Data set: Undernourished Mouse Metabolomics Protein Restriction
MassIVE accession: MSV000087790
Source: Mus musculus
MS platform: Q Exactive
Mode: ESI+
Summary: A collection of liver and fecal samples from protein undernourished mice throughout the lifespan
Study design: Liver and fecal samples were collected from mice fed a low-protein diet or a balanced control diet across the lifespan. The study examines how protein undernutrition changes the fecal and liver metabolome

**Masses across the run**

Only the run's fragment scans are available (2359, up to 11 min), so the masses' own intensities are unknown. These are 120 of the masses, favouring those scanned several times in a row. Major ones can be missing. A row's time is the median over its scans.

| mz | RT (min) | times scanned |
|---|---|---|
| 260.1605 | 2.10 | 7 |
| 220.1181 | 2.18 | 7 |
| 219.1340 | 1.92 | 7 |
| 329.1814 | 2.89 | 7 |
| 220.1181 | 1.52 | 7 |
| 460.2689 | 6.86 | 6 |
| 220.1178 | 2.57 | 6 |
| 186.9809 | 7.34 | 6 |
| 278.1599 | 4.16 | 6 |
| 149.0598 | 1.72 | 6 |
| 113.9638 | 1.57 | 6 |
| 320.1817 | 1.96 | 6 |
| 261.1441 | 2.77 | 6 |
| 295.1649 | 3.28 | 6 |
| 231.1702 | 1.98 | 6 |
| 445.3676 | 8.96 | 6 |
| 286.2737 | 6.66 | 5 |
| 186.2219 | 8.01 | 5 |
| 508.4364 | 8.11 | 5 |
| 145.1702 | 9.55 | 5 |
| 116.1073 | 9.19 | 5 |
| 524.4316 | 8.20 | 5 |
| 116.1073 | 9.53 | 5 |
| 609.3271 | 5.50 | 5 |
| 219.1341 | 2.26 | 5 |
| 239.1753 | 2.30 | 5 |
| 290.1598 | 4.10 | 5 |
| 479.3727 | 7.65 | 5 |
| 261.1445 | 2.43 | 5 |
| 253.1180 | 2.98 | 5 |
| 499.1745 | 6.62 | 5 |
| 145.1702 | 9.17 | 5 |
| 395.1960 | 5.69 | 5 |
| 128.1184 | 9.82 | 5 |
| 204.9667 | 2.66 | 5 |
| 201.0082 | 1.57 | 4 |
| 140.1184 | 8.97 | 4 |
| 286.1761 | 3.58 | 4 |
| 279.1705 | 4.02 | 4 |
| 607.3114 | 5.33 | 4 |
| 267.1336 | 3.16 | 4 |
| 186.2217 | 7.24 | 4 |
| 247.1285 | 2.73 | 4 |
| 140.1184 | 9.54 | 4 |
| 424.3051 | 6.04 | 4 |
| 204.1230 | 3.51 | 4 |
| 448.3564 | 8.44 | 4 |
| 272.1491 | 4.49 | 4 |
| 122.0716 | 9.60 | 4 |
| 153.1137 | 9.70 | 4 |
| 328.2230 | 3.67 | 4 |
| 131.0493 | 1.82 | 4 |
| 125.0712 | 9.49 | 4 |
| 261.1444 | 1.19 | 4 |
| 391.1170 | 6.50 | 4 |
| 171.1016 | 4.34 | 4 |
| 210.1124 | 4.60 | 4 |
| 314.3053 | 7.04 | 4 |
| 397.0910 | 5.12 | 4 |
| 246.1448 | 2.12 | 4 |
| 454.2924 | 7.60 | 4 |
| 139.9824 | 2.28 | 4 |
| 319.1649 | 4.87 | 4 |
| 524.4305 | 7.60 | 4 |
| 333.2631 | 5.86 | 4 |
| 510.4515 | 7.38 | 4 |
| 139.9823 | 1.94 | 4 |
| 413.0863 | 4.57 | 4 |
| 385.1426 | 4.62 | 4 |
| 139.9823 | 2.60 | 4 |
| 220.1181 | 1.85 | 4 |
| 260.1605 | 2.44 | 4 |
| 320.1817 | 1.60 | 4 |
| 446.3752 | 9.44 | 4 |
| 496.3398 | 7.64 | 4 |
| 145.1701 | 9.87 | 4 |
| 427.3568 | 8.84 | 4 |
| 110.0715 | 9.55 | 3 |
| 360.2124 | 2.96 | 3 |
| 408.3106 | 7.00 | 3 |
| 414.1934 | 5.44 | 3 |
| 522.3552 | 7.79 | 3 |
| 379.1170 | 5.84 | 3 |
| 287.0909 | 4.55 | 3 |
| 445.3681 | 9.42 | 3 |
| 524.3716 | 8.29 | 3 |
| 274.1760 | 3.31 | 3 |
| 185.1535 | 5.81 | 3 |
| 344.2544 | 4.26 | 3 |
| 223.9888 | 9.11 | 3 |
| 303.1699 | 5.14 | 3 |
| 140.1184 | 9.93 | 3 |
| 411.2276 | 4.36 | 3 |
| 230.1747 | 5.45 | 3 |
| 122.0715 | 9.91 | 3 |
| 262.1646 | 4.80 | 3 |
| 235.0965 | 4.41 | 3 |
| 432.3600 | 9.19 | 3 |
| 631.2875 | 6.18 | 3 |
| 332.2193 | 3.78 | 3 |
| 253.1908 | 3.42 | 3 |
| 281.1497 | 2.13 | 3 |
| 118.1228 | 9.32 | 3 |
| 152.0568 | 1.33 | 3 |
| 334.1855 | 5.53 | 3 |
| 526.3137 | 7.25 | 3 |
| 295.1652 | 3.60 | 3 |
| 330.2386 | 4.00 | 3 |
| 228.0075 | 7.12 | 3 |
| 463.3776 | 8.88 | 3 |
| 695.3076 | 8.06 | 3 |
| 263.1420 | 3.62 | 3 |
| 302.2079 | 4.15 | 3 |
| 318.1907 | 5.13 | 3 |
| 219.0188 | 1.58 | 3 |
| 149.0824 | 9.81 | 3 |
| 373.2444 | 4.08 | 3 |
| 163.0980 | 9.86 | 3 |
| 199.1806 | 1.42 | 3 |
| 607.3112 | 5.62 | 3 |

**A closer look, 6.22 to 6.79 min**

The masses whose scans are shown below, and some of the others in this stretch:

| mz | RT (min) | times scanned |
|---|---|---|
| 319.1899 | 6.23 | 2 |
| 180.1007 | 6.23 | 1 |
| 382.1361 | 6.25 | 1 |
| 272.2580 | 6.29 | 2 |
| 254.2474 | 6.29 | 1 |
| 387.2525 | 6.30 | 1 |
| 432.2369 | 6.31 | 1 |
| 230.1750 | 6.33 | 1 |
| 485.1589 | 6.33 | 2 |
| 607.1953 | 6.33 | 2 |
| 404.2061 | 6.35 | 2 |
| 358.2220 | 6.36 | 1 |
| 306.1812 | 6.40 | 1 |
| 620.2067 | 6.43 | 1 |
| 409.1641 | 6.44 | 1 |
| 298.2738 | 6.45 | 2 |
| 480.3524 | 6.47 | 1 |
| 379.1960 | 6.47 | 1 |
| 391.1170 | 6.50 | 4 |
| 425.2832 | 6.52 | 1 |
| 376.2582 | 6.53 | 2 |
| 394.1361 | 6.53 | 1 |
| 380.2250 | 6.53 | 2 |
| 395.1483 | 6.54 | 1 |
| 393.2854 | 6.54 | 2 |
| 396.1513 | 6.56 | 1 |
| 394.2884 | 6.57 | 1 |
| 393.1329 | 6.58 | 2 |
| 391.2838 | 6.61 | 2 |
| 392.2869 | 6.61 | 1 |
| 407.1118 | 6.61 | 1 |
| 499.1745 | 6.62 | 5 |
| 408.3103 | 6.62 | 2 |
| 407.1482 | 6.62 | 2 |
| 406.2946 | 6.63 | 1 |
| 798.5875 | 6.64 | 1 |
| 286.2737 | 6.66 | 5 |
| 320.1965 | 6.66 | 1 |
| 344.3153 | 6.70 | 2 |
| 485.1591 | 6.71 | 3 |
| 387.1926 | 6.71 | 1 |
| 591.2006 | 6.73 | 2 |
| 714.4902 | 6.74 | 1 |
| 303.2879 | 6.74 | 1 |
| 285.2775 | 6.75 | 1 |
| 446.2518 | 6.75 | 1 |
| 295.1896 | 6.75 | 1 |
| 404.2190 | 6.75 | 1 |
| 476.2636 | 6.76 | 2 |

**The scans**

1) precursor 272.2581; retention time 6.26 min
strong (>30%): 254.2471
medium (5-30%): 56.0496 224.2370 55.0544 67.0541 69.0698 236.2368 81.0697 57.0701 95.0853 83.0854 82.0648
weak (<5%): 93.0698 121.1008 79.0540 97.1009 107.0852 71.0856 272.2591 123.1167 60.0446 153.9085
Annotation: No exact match. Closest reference: 1-(hydroxyamino)pentadecan-2-ol, CCCCCCCCCCCCCC(O)CNO ([M+H]+ 260.2584), shifted by +12.0000 (+C). That gives C16H33NO2 ([M+H]+). Treat the relationship as a lead only.
Peak formulas, by exact mass: 55.0544 C4H7+; 56.0496 C3H6N+; 57.0701 C4H9+; 67.0541 C5H7+; 69.0698 C5H9+; 71.0856 C5H11+; 79.0540 C6H7+; 81.0697 C6H9+; 82.0648 C5H8N+; 83.0854 C6H11+; 93.0698 C7H9+; 95.0853 C7H11+; 97.1009 C7H13+; 107.0852 C8H11+; 121.1008 C9H13+; 123.1167 C9H15+; 224.2370 C15H30N+; 236.2368 C16H30N+; 254.2471 C16H32NO+; 272.2591 precursor

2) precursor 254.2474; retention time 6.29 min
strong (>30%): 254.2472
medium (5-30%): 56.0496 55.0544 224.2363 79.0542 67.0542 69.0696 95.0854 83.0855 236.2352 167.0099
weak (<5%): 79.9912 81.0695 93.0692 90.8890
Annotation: Elutes with scan 1, and together they fit one molecule, C16H33NO2, as [M+H]+ there and [M+H-H2O]+ here. The ion is then C16H32NO+.
Peak formulas, by exact mass: 55.0544 C4H7+; 56.0496 C3H6N+; 67.0542 C5H7+; 69.0696 C5H9+; 79.0542 C6H7+; 81.0695 C6H9+; 83.0855 C6H11+; 93.0692 C7H9+; 95.0854 C7H11+; 224.2363 C15H30N+; 254.2472 precursor

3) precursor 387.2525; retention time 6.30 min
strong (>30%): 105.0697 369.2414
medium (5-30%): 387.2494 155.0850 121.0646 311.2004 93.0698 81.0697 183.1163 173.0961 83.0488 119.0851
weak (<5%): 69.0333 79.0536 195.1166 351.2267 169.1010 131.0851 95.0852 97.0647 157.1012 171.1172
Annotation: Ion formula C24H35O4+; adduct and structure open. (p = 0.99). Likely class: Steroids and steroid derivatives.
Peak formulas, by exact mass: 69.0333 C4H5O+; 79.0536 C6H7+; 81.0697 C6H9+; 83.0488 C5H7O+; 93.0698 C7H9+; 105.0697 C8H9+; 119.0851 C9H11+; 121.0646 C8H9O+; 155.0850 C12H11+; 173.0961 C12H13O+; 183.1163 C14H15+; 311.2004 C21H27O2+; 369.2414 C24H33O3+; 387.2494 precursor

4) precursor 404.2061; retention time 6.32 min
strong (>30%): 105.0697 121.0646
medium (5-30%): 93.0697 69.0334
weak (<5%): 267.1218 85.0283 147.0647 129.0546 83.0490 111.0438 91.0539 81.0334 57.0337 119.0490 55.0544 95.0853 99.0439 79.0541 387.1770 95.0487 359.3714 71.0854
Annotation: Likely formula C22H26O6 ([M+NH4]+, ion C22H30NO6+). (p = 0.96).
Candidates for C22H26O6 [M+NH4]+, with the chance of each: Cc1ccc(C2OC3COC(c4ccc(C)cc4)OC3C(C(O)CO)O2)cc1, p=47%; Cc1ccc(C2OCC(C(O)C(O)C3COC(c4ccc(C)cc4)O3)O2)cc1, p=9%; Cc1ccccc1C1OC2COC(c3ccccc3C)OC2C(C(O)CO)O1, p=4%; Cc1ccc(C2OCC(C3OC(c4ccc(C)cc4)OC3C(O)CO)O2)cc1, p=3%; none of these, p=37%
Peak formulas, by exact mass: 69.0334 C4H5O+; 85.0283 C4H5O2+; 93.0697 C7H9+; 105.0697 C8H9+; 121.0646 C8H9O+; 129.0546 C6H9O3+; 147.0647 C6H11O4+; 267.1218 C14H19O5+

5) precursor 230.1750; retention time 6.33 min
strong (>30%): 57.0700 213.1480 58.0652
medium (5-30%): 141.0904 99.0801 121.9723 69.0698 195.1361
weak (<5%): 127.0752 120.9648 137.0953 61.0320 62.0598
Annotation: Ion formula C12H24NO3+; adduct and structure open. (p = 1.00).
Peak formulas, by exact mass: 57.0700 C4H9+; 69.0698 C5H9+; 99.0801 C6H11O+; 127.0752 C7H11O2+; 141.0904 C8H13O2+; 213.1480 C12H21O3+

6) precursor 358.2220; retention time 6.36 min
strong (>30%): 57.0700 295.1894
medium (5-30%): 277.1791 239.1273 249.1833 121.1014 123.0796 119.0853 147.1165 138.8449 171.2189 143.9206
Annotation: Best ion formula, uncertain: C18H32NO6+. (p = 0.54).
Peak formulas, by exact mass: 57.0700 C4H9+; 119.0853 C9H11+; 121.1014 C9H13+; 123.0796 C8H11O+; 147.1165 C11H15+; 239.1273 C13H19O4+; 249.1833 C16H25O2+; 277.1791 C17H25O3+; 295.1894 C17H27O4+

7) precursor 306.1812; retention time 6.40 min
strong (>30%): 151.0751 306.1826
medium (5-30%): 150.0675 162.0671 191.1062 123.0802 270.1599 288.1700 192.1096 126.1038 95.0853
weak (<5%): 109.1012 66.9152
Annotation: Formula C16H23N3O3 ([M+H]+), rings plus double bonds: 7. No structure assigned.
Peak formulas, by exact mass: 95.0853 C7H11+; 123.0802 C8H11O+; 150.0675 C9H10O2+•; 151.0751 C9H11O2+; 162.0671 C10H10O2+•; 191.1062 C12H15O2+; 270.1599 C16H20N3O+; 288.1700 C16H22N3O2+; 306.1826 precursor

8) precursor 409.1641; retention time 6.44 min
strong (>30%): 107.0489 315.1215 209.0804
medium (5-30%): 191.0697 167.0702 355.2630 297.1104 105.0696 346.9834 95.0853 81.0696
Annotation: Likely formula C24H24O6 ([M+H]+, ion C24H25O6+). (p = 0.98). Likely class: Diarylheptanoids.
Peak formulas, by exact mass: 81.0696 C6H9+; 95.0853 C7H11+; 105.0696 C8H9+; 107.0489 C7H7O+; 167.0702 C9H11O3+; 191.0697 C11H11O3+; 209.0804 C11H13O4+; 297.1104 C18H17O4+; 315.1215 C18H19O5+

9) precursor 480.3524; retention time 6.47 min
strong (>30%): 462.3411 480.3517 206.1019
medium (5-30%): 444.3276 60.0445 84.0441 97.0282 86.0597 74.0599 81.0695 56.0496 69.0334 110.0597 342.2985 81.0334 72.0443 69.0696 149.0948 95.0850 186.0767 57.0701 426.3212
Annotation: Likely formula C24H49NO8 ([M+H]+, ion C24H50NO8+). (p = 0.98).
Peak formulas, by exact mass: 56.0496 C3H6N+; 57.0701 C4H9+; 60.0445 C2H6NO+; 69.0334 C4H5O+; 69.0696 C5H9+; 72.0443 C3H6NO+; 74.0599 C3H8NO+; 81.0334 C5H5O+; 81.0695 C6H9+; 84.0441 C4H6NO+; 86.0597 C4H8NO+; 95.0850 C7H11+; 97.0282 C5H5O2+; 110.0597 C6H8NO+; 186.0767 C8H12NO4+; 206.1019 C8H16NO5+; 342.2985 C20H40NO3+; 426.3212 C24H44NO5+; 462.3411 C24H48NO7+; 480.3517 precursor

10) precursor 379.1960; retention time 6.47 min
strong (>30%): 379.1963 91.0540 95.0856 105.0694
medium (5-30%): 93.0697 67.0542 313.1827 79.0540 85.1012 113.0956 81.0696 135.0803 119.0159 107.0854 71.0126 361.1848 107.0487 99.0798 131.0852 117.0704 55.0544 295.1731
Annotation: Formula only (level 4): C17H30O9, [M+H]+.
Peak formulas, by exact mass: 55.0544 C4H7+; 67.0542 C5H7+; 71.0126 C3H3O2+; 79.0540 C6H7+; 81.0696 C6H9+; 85.1012 C6H13+; 91.0540 C7H7+; 93.0697 C7H9+; 95.0856 C7H11+; 99.0798 C6H11O+; 105.0694 C8H9+; 107.0487 C7H7O+; 107.0854 C8H11+; 113.0956 C7H13O+; 117.0704 C9H9+; 131.0852 C10H11+; 135.0803 C9H11O+; 361.1848 C17H29O8+; 379.1963 precursor

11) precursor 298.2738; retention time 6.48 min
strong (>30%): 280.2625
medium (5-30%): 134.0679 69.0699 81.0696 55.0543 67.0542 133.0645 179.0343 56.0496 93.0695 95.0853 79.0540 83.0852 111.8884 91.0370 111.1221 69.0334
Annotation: Likely formula C18H35NO2 ([M+H]+, ion C18H36NO2+). (p = 0.77).
Candidates for C18H35NO2 [M+H]+, with the chance of each: Lepadin D, CCCC(O)CCCCC1CCCC2NC(C)C(O)CC12, p=13%; Cassine, CC(=O)CCCCCCCCCCC1CCC(O)C(C)N1, p=11%; 18-aminooctadec-9-enoic acid, NCCCCCCCCC=CCCCCCCCC(=O)O, p=8%; none of these, p=68%
Peak formulas, by exact mass: 55.0543 C4H7+; 56.0496 C3H6N+; 67.0542 C5H7+; 69.0334 C4H5O+; 69.0699 C5H9+; 79.0540 C6H7+; 81.0696 C6H9+; 83.0852 C6H11+; 93.0695 C7H9+; 95.0853 C7H11+; 280.2625 C18H34NO+

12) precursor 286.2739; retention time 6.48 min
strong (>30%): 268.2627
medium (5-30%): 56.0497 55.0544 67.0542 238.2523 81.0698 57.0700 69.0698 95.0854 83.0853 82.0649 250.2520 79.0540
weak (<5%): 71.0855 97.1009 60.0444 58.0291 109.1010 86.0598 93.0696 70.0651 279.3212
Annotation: Likely formula C17H35NO2 ([M+H]+, ion C17H36NO2+). (p = 0.95). Likely class: Organooxygen compounds.
Peak formulas, by exact mass: 55.0544 C4H7+; 56.0497 C3H6N+; 57.0700 C4H9+; 67.0542 C5H7+; 69.0698 C5H9+; 79.0540 C6H7+; 81.0698 C6H9+; 82.0649 C5H8N+; 83.0853 C6H11+; 95.0854 C7H11+; 238.2523 C16H32N+; 250.2520 C17H32N+; 268.2627 C17H34NO+

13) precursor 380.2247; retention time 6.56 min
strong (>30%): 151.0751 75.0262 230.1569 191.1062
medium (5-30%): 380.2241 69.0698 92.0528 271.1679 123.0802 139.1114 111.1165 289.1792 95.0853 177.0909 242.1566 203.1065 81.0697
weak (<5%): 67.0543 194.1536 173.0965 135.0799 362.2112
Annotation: Ion formula C21H34NO3S+; adduct and structure open. (p = 1.00). Likely class: Benzopyrans.
Peak formulas, by exact mass: 67.0543 C5H7+; 69.0698 C5H9+; 75.0262 C3H7S+; 81.0697 C6H9+; 92.0528 C3H10NS+; 95.0853 C7H11+; 111.1165 C8H15+; 123.0802 C8H11O+; 135.0799 C9H11O+; 139.1114 C9H15O+; 151.0751 C9H11O2+; 173.0965 C12H13O+; 177.0909 C11H13O2+; 191.1062 C12H15O2+; 194.1536 C12H20NO+; 203.1065 C13H15O2+; 230.1569 C12H24NOS+; 242.1566 C13H24NOS+; 271.1679 C18H23O2+; 289.1792 C18H25O3+; 380.2241 precursor

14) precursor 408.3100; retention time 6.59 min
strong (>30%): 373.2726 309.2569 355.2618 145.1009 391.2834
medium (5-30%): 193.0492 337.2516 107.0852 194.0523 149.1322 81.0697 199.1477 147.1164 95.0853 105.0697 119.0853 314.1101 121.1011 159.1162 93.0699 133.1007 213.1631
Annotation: Level 2: 12-Ketolithocholic acid | C24H38O4 | [M+NH4]+ | CC(CCC(=O)O)C1CCC2C3CCC4CC(O)CCC4(C)C3CC(=O)C12C. Compound class: Lipids and lipid-like molecules / Steroids and steroid derivatives.
Peak formulas, by exact mass: 81.0697 C6H9+; 93.0699 C7H9+; 95.0853 C7H11+; 105.0697 C8H9+; 107.0852 C8H11+; 119.0853 C9H11+; 121.1011 C9H13+; 133.1007 C10H13+; 145.1009 C11H13+; 147.1164 C11H15+; 149.1322 C11H17+; 159.1162 C12H15+; 199.1477 C15H19+; 213.1631 C16H21+; 309.2569 C23H33+; 337.2516 C24H33O+; 355.2618 C24H35O2+; 373.2726 C24H37O3+; 391.2834 C24H39O4+

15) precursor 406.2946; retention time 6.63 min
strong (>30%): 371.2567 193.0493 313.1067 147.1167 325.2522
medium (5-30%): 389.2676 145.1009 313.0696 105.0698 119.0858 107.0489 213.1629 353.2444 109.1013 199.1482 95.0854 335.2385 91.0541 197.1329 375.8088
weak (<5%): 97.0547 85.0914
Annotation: Likely formula C24H36O4 ([M+NH4]+, ion C24H40NO4+). (p = 0.99). Likely class: Steroids and steroid derivatives.
Candidates for C24H36O4 [M+NH4]+, with the chance of each: 3,12-Diketocholanic acid, CC(CCC(=O)O)C1CCC2C3CCC4CC(=O)CCC4(C)C3CC(=O)C12C, p=48%; 3,7-Diketocholanic acid, CC(CCC(=O)O)C1CCC2C3C(=O)CC4CC(=O)CCC4(C)C3CCC12C, p=9%; CC(CCC(=O)O)C1CCC2C3CCC4CCCC(=O)C4(C)C3CC(=O)C12C, p=3%; 3,6-Diketocholanic acid, CC(CCC(=O)O)C1CCC2C3CC(=O)C4CC(=O)CCC4(C)C3CCC12C, p=3%; none of these, p=37%
Peak formulas, by exact mass: 91.0541 C7H7+; 95.0854 C7H11+; 105.0698 C8H9+; 107.0489 C7H7O+; 109.1013 C8H13+; 119.0858 C9H11+; 145.1009 C11H13+; 147.1167 C11H15+; 193.0493 C10H9O4+; 197.1329 C15H17+; 199.1482 C15H19+; 213.1629 C16H21+; 325.2522 C23H33O+; 371.2567 C24H35O3+; 389.2676 C24H37O4+

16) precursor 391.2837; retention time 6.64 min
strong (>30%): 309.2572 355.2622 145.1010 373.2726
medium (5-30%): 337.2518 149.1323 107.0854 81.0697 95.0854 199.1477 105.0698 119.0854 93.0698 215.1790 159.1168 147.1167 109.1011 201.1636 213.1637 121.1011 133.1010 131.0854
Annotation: Comes out with scan 14, and together they fit one molecule, C24H38O4, as [M+NH4]+ there and [M+H]+ here. [M+H]+, C24H38O4, CC(CCC(=O)O)C1CCC2C3CCC4CC(O)CCC4(C)C3CC(=O)C12C, 12-Ketolithocholic acid [level 2]. (Steroids and steroid derivatives).
Peak formulas, by exact mass: 81.0697 C6H9+; 93.0698 C7H9+; 95.0854 C7H11+; 105.0698 C8H9+; 107.0854 C8H11+; 109.1011 C8H13+; 119.0854 C9H11+; 121.1011 C9H13+; 131.0854 C10H11+; 133.1010 C10H13+; 145.1010 C11H13+; 147.1167 C11H15+; 149.1323 C11H17+; 159.1168 C12H15+; 199.1477 C15H19+; 201.1636 C15H21+; 213.1637 C16H21+; 215.1790 C16H23+; 309.2572 C23H33+; 337.2518 C24H33O+; 355.2622 C24H35O2+; 373.2726 C24H37O3+

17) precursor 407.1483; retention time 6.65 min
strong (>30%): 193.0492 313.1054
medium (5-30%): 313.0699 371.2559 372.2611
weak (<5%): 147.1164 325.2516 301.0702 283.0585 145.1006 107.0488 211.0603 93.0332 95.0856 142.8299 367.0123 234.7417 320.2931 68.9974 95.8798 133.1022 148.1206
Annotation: Likely formula C24H22O6 ([M+H]+, ion C24H23O6+). (p = 0.93).
Peak formulas, by exact mass: 147.1164 C11H15+; 193.0492 C10H9O4+; 313.0699 C17H13O6+; 313.1054 C18H17O5+

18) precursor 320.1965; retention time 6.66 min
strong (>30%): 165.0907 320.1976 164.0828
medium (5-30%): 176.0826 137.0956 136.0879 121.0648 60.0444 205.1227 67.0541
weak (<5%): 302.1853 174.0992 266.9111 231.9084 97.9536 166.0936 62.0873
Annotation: C17H26N3O3+ fits the precursor's mass; [M+H]+ of C17H25N3O3. Structure not assigned.
Peak formulas, by exact mass: 60.0444 C2H6NO+; 67.0541 C5H7+; 121.0648 C8H9O+; 136.0879 C9H12O+•; 137.0956 C9H13O+; 164.0828 C10H12O2+•; 165.0907 C10H13O2+; 205.1227 C13H17O2+; 302.1853 C17H24N3O2+; 320.1976 precursor

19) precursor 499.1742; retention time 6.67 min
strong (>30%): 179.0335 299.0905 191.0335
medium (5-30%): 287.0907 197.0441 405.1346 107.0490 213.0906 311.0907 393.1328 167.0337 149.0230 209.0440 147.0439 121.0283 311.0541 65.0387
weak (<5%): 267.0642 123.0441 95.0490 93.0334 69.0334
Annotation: Likely formula C30H26O7 ([M+H]+, ion C30H27O7+). (p = 0.97). Likely class: Diarylheptanoids.
Candidates for C30H26O7 [M+H]+, with the chance of each: COc1c(Cc2ccccc2O)c(O)c2c(c1Cc1ccccc1O)OC(c1ccc(O)cc1)CC2=O (in silico), p=4%; COc1c(Cc2ccccc2O)c(O)c(Cc2ccccc2O)c(O)c1C(=O)C=Cc1cccc(O)c1 (in silico), p=3%; COc1c(Cc2ccccc2O)c(O)c(Cc2ccccc2O)c2c1C(=O)CC(c1ccc(O)cc1)O2 (in silico), p=3%; none of these, p=90%
Peak formulas, by exact mass: 65.0387 C5H5+; 93.0334 C6H5O+; 95.0490 C6H7O+; 107.0490 C7H7O+; 121.0283 C7H5O2+; 123.0441 C7H7O2+; 147.0439 C9H7O2+; 149.0230 C8H5O3+; 167.0337 C8H7O4+; 179.0335 C9H7O4+; 191.0335 C10H7O4+; 197.0441 C9H9O5+; 209.0440 C10H9O5+; 213.0906 C14H13O2+; 267.0642 C16H11O4+; 287.0907 C16H15O5+; 299.0905 C17H15O5+; 311.0541 C17H11O6+; 311.0907 C18H15O5+; 393.1328 C23H21O6+; 405.1346 C24H21O6+

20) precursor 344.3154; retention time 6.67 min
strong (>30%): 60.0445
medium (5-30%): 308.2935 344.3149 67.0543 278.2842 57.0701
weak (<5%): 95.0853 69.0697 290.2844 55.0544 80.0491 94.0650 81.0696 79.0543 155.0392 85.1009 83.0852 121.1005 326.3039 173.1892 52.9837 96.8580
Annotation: Likely formula C20H41NO3 ([M+H]+, ion C20H42NO3+). (p = 0.96).
Peak formulas, by exact mass: 57.0701 C4H9+; 60.0445 C2H6NO+; 67.0543 C5H7+; 69.0697 C5H9+; 95.0853 C7H11+; 278.2842 C19H36N+; 308.2935 C20H38NO+; 344.3149 precursor

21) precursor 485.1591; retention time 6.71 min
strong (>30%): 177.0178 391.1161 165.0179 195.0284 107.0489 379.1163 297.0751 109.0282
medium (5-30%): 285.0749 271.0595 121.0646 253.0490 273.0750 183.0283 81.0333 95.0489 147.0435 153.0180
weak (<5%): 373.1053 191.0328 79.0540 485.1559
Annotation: Likely formula C29H24O7 ([M+H]+, ion C29H25O7+). (p = 0.97). Likely class: Diarylheptanoids.
Peak formulas, by exact mass: 81.0333 C5H5O+; 95.0489 C6H7O+; 107.0489 C7H7O+; 109.0282 C6H5O2+; 121.0646 C8H9O+; 147.0435 C9H7O2+; 153.0180 C7H5O4+; 165.0179 C8H5O4+; 177.0178 C9H5O4+; 183.0283 C8H7O5+; 195.0284 C9H7O5+; 253.0490 C15H9O4+; 271.0595 C15H11O5+; 273.0750 C15H13O5+; 285.0749 C16H13O5+; 297.0751 C17H13O5+; 379.1163 C22H19O6+; 391.1161 C23H19O6+; 485.1559 precursor

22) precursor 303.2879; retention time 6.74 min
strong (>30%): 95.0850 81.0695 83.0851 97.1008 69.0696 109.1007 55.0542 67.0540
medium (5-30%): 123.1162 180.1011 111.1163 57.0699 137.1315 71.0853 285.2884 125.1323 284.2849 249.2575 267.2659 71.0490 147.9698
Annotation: Likely formula C18H38O3 ([M+H]+, ion C18H39O3+). (p = 0.98). Likely class: Fatty Acyls.
Candidates for C18H38O3 [M+H]+, with the chance of each: octadecane-1,4,18-triol, OCCCCCCCCCCCCCCC(O)CCCO, p=8%; octadecane-1,9,18-triol, OCCCCCCCCCC(O)CCCCCCCCO, p=3%; none of these, p=89%
Peak formulas, by exact mass: 55.0542 C4H7+; 57.0699 C4H9+; 67.0540 C5H7+; 69.0696 C5H9+; 71.0490 C4H7O+; 71.0853 C5H11+; 81.0695 C6H9+; 83.0851 C6H11+; 95.0850 C7H11+; 97.1008 C7H13+; 109.1007 C8H13+; 111.1163 C8H15+; 123.1162 C9H15+; 125.1323 C9H17+; 137.1315 C10H17+; 249.2575 C18H33+

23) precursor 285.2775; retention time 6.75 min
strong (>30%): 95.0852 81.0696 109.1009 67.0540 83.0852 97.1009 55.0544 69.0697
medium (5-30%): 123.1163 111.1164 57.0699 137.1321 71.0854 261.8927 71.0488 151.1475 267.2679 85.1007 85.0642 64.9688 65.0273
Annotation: Appears at about the same time as scan 22, and together they fit one molecule, C18H38O3, as [M+H]+ there and [M+H-H2O]+ here. That would make the ion C18H37O2+.
Peak formulas, by exact mass: 55.0544 C4H7+; 57.0699 C4H9+; 67.0540 C5H7+; 69.0697 C5H9+; 71.0488 C4H7O+; 71.0854 C5H11+; 81.0696 C6H9+; 83.0852 C6H11+; 85.0642 C5H9O+; 85.1007 C6H13+; 95.0852 C7H11+; 97.1009 C7H13+; 109.1009 C8H13+; 111.1164 C8H15+; 123.1163 C9H15+; 137.1321 C10H17+; 151.1475 C11H19+; 267.2679 C18H35O+

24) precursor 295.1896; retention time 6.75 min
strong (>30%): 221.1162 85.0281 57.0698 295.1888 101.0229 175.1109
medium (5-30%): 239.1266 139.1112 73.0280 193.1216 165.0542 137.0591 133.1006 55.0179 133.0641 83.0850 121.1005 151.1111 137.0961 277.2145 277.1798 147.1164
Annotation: Ion formula C17H27O4+; adduct and structure open. (p = 1.00).
Peak formulas, by exact mass: 55.0179 C3H3O+; 57.0698 C4H9+; 73.0280 C3H5O2+; 83.0850 C6H11+; 85.0281 C4H5O2+; 101.0229 C4H5O3+; 121.1005 C9H13+; 133.0641 C9H9O+; 133.1006 C10H13+; 137.0591 C8H9O2+; 137.0961 C9H13O+; 139.1112 C9H15O+; 147.1164 C11H15+; 151.1111 C10H15O+; 165.0542 C9H9O3+; 175.1109 C12H15O+; 193.1216 C12H17O2+; 221.1162 C13H17O3+; 239.1266 C13H19O4+; 277.1798 C17H25O3+; 295.1888 precursor

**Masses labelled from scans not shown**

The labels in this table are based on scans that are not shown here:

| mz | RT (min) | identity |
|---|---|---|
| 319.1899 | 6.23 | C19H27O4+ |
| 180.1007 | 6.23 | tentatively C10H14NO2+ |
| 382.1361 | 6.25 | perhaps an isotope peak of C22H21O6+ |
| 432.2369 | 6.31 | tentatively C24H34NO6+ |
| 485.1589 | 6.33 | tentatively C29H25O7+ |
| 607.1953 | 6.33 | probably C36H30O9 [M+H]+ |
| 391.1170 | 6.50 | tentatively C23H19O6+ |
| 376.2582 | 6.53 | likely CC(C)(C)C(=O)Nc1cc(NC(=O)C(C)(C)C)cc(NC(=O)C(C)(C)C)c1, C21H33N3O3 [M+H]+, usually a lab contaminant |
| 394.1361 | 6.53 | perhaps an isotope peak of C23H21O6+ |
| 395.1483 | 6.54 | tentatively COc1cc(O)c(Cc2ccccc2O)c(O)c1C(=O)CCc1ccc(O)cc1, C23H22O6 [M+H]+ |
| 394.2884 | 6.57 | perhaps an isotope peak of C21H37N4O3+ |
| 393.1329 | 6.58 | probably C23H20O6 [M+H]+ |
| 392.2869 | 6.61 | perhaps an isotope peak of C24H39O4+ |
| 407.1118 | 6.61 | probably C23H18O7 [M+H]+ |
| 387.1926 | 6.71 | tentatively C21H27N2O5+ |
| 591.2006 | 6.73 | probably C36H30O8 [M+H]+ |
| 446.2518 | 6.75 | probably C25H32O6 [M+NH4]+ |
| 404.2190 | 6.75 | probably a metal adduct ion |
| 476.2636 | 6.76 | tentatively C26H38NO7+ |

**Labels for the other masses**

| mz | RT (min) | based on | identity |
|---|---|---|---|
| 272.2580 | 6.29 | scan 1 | probably C16H33NO2 [M+H]+ |
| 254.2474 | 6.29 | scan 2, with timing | probably [M+H-H2O]+ of the molecule that gives 272.2580 (C16H33NO2) |
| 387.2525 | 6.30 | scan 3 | C24H35O4+ |
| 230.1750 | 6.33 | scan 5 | C12H24NO3+ |
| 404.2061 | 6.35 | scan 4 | probably C22H26O6 [M+NH4]+ |
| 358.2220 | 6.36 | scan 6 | tentatively C18H32NO6+ |
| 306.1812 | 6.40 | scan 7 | probably C16H23N3O3 [M+H]+ |
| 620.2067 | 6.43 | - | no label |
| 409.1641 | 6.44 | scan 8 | probably C24H24O6 [M+H]+ |
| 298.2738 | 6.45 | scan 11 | probably C18H35NO2 [M+H]+ |
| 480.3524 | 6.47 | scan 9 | probably C24H49NO8 [M+H]+ |
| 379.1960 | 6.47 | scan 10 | probably C17H30O9 [M+H]+ |
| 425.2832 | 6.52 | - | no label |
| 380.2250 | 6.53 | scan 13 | C21H34NO3S+ |
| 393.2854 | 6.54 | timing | probably [M+NH4]+ of the molecule that gives 376.2582 (C21H33N3O3), usually a lab contaminant |
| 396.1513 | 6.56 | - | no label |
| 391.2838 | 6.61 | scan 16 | putatively 12-Ketolithocholic acid, C24H38O4 [M+H]+ |
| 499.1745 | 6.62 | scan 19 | probably C30H26O7 [M+H]+ |
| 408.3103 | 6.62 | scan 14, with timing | probably [M+NH4]+ of the molecule that gives 391.2838 (putatively 12-Ketolithocholic acid) |
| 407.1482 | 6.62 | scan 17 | probably C24H22O6 [M+H]+ |
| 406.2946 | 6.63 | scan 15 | probably C24H36O4 [M+NH4]+ |
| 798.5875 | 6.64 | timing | probably [2M+NH4]+ of the molecule that gives 391.2838 (putatively 12-Ketolithocholic acid) |
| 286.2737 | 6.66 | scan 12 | probably C17H35NO2 [M+H]+ |
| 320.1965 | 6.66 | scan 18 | probably C17H25N3O3 [M+H]+ |
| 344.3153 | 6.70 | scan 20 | probably C20H41NO3 [M+H]+ |
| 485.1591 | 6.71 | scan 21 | probably C29H24O7 [M+H]+ |
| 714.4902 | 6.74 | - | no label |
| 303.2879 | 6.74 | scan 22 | probably C18H38O3 [M+H]+ |
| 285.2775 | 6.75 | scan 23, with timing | probably [M+H-H2O]+ of the molecule that gives 303.2879 (C18H38O3) |
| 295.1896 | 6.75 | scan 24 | C17H27O4+ |

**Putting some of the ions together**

- At 6.29 min, 2 masses probably come from one molecule, C16H33NO2: 272.2580 [M+H]+ and 254.2474 [M+H-H2O]+.
- At 6.53 min, 2 masses probably come from one molecule, likely CC(C)(C)C(=O)Nc1cc(NC(=O)C(C)(C)C)cc(NC(=O)C(C)(C)C)c1 (C21H33N3O3), usually a lab contaminant: 376.2582 [M+H]+ and 393.2854 [M+NH4]+.
- At 6.61 min, 3 masses probably come from one molecule, putatively 12-Ketolithocholic acid (C24H38O4): 391.2838 [M+H]+, 408.3103 [M+NH4]+ and 798.5875 [2M+NH4]+.
- At 6.74 min, 2 masses probably come from one molecule, C18H38O3: 303.2879 [M+H]+ and 285.2775 [M+H-H2O]+.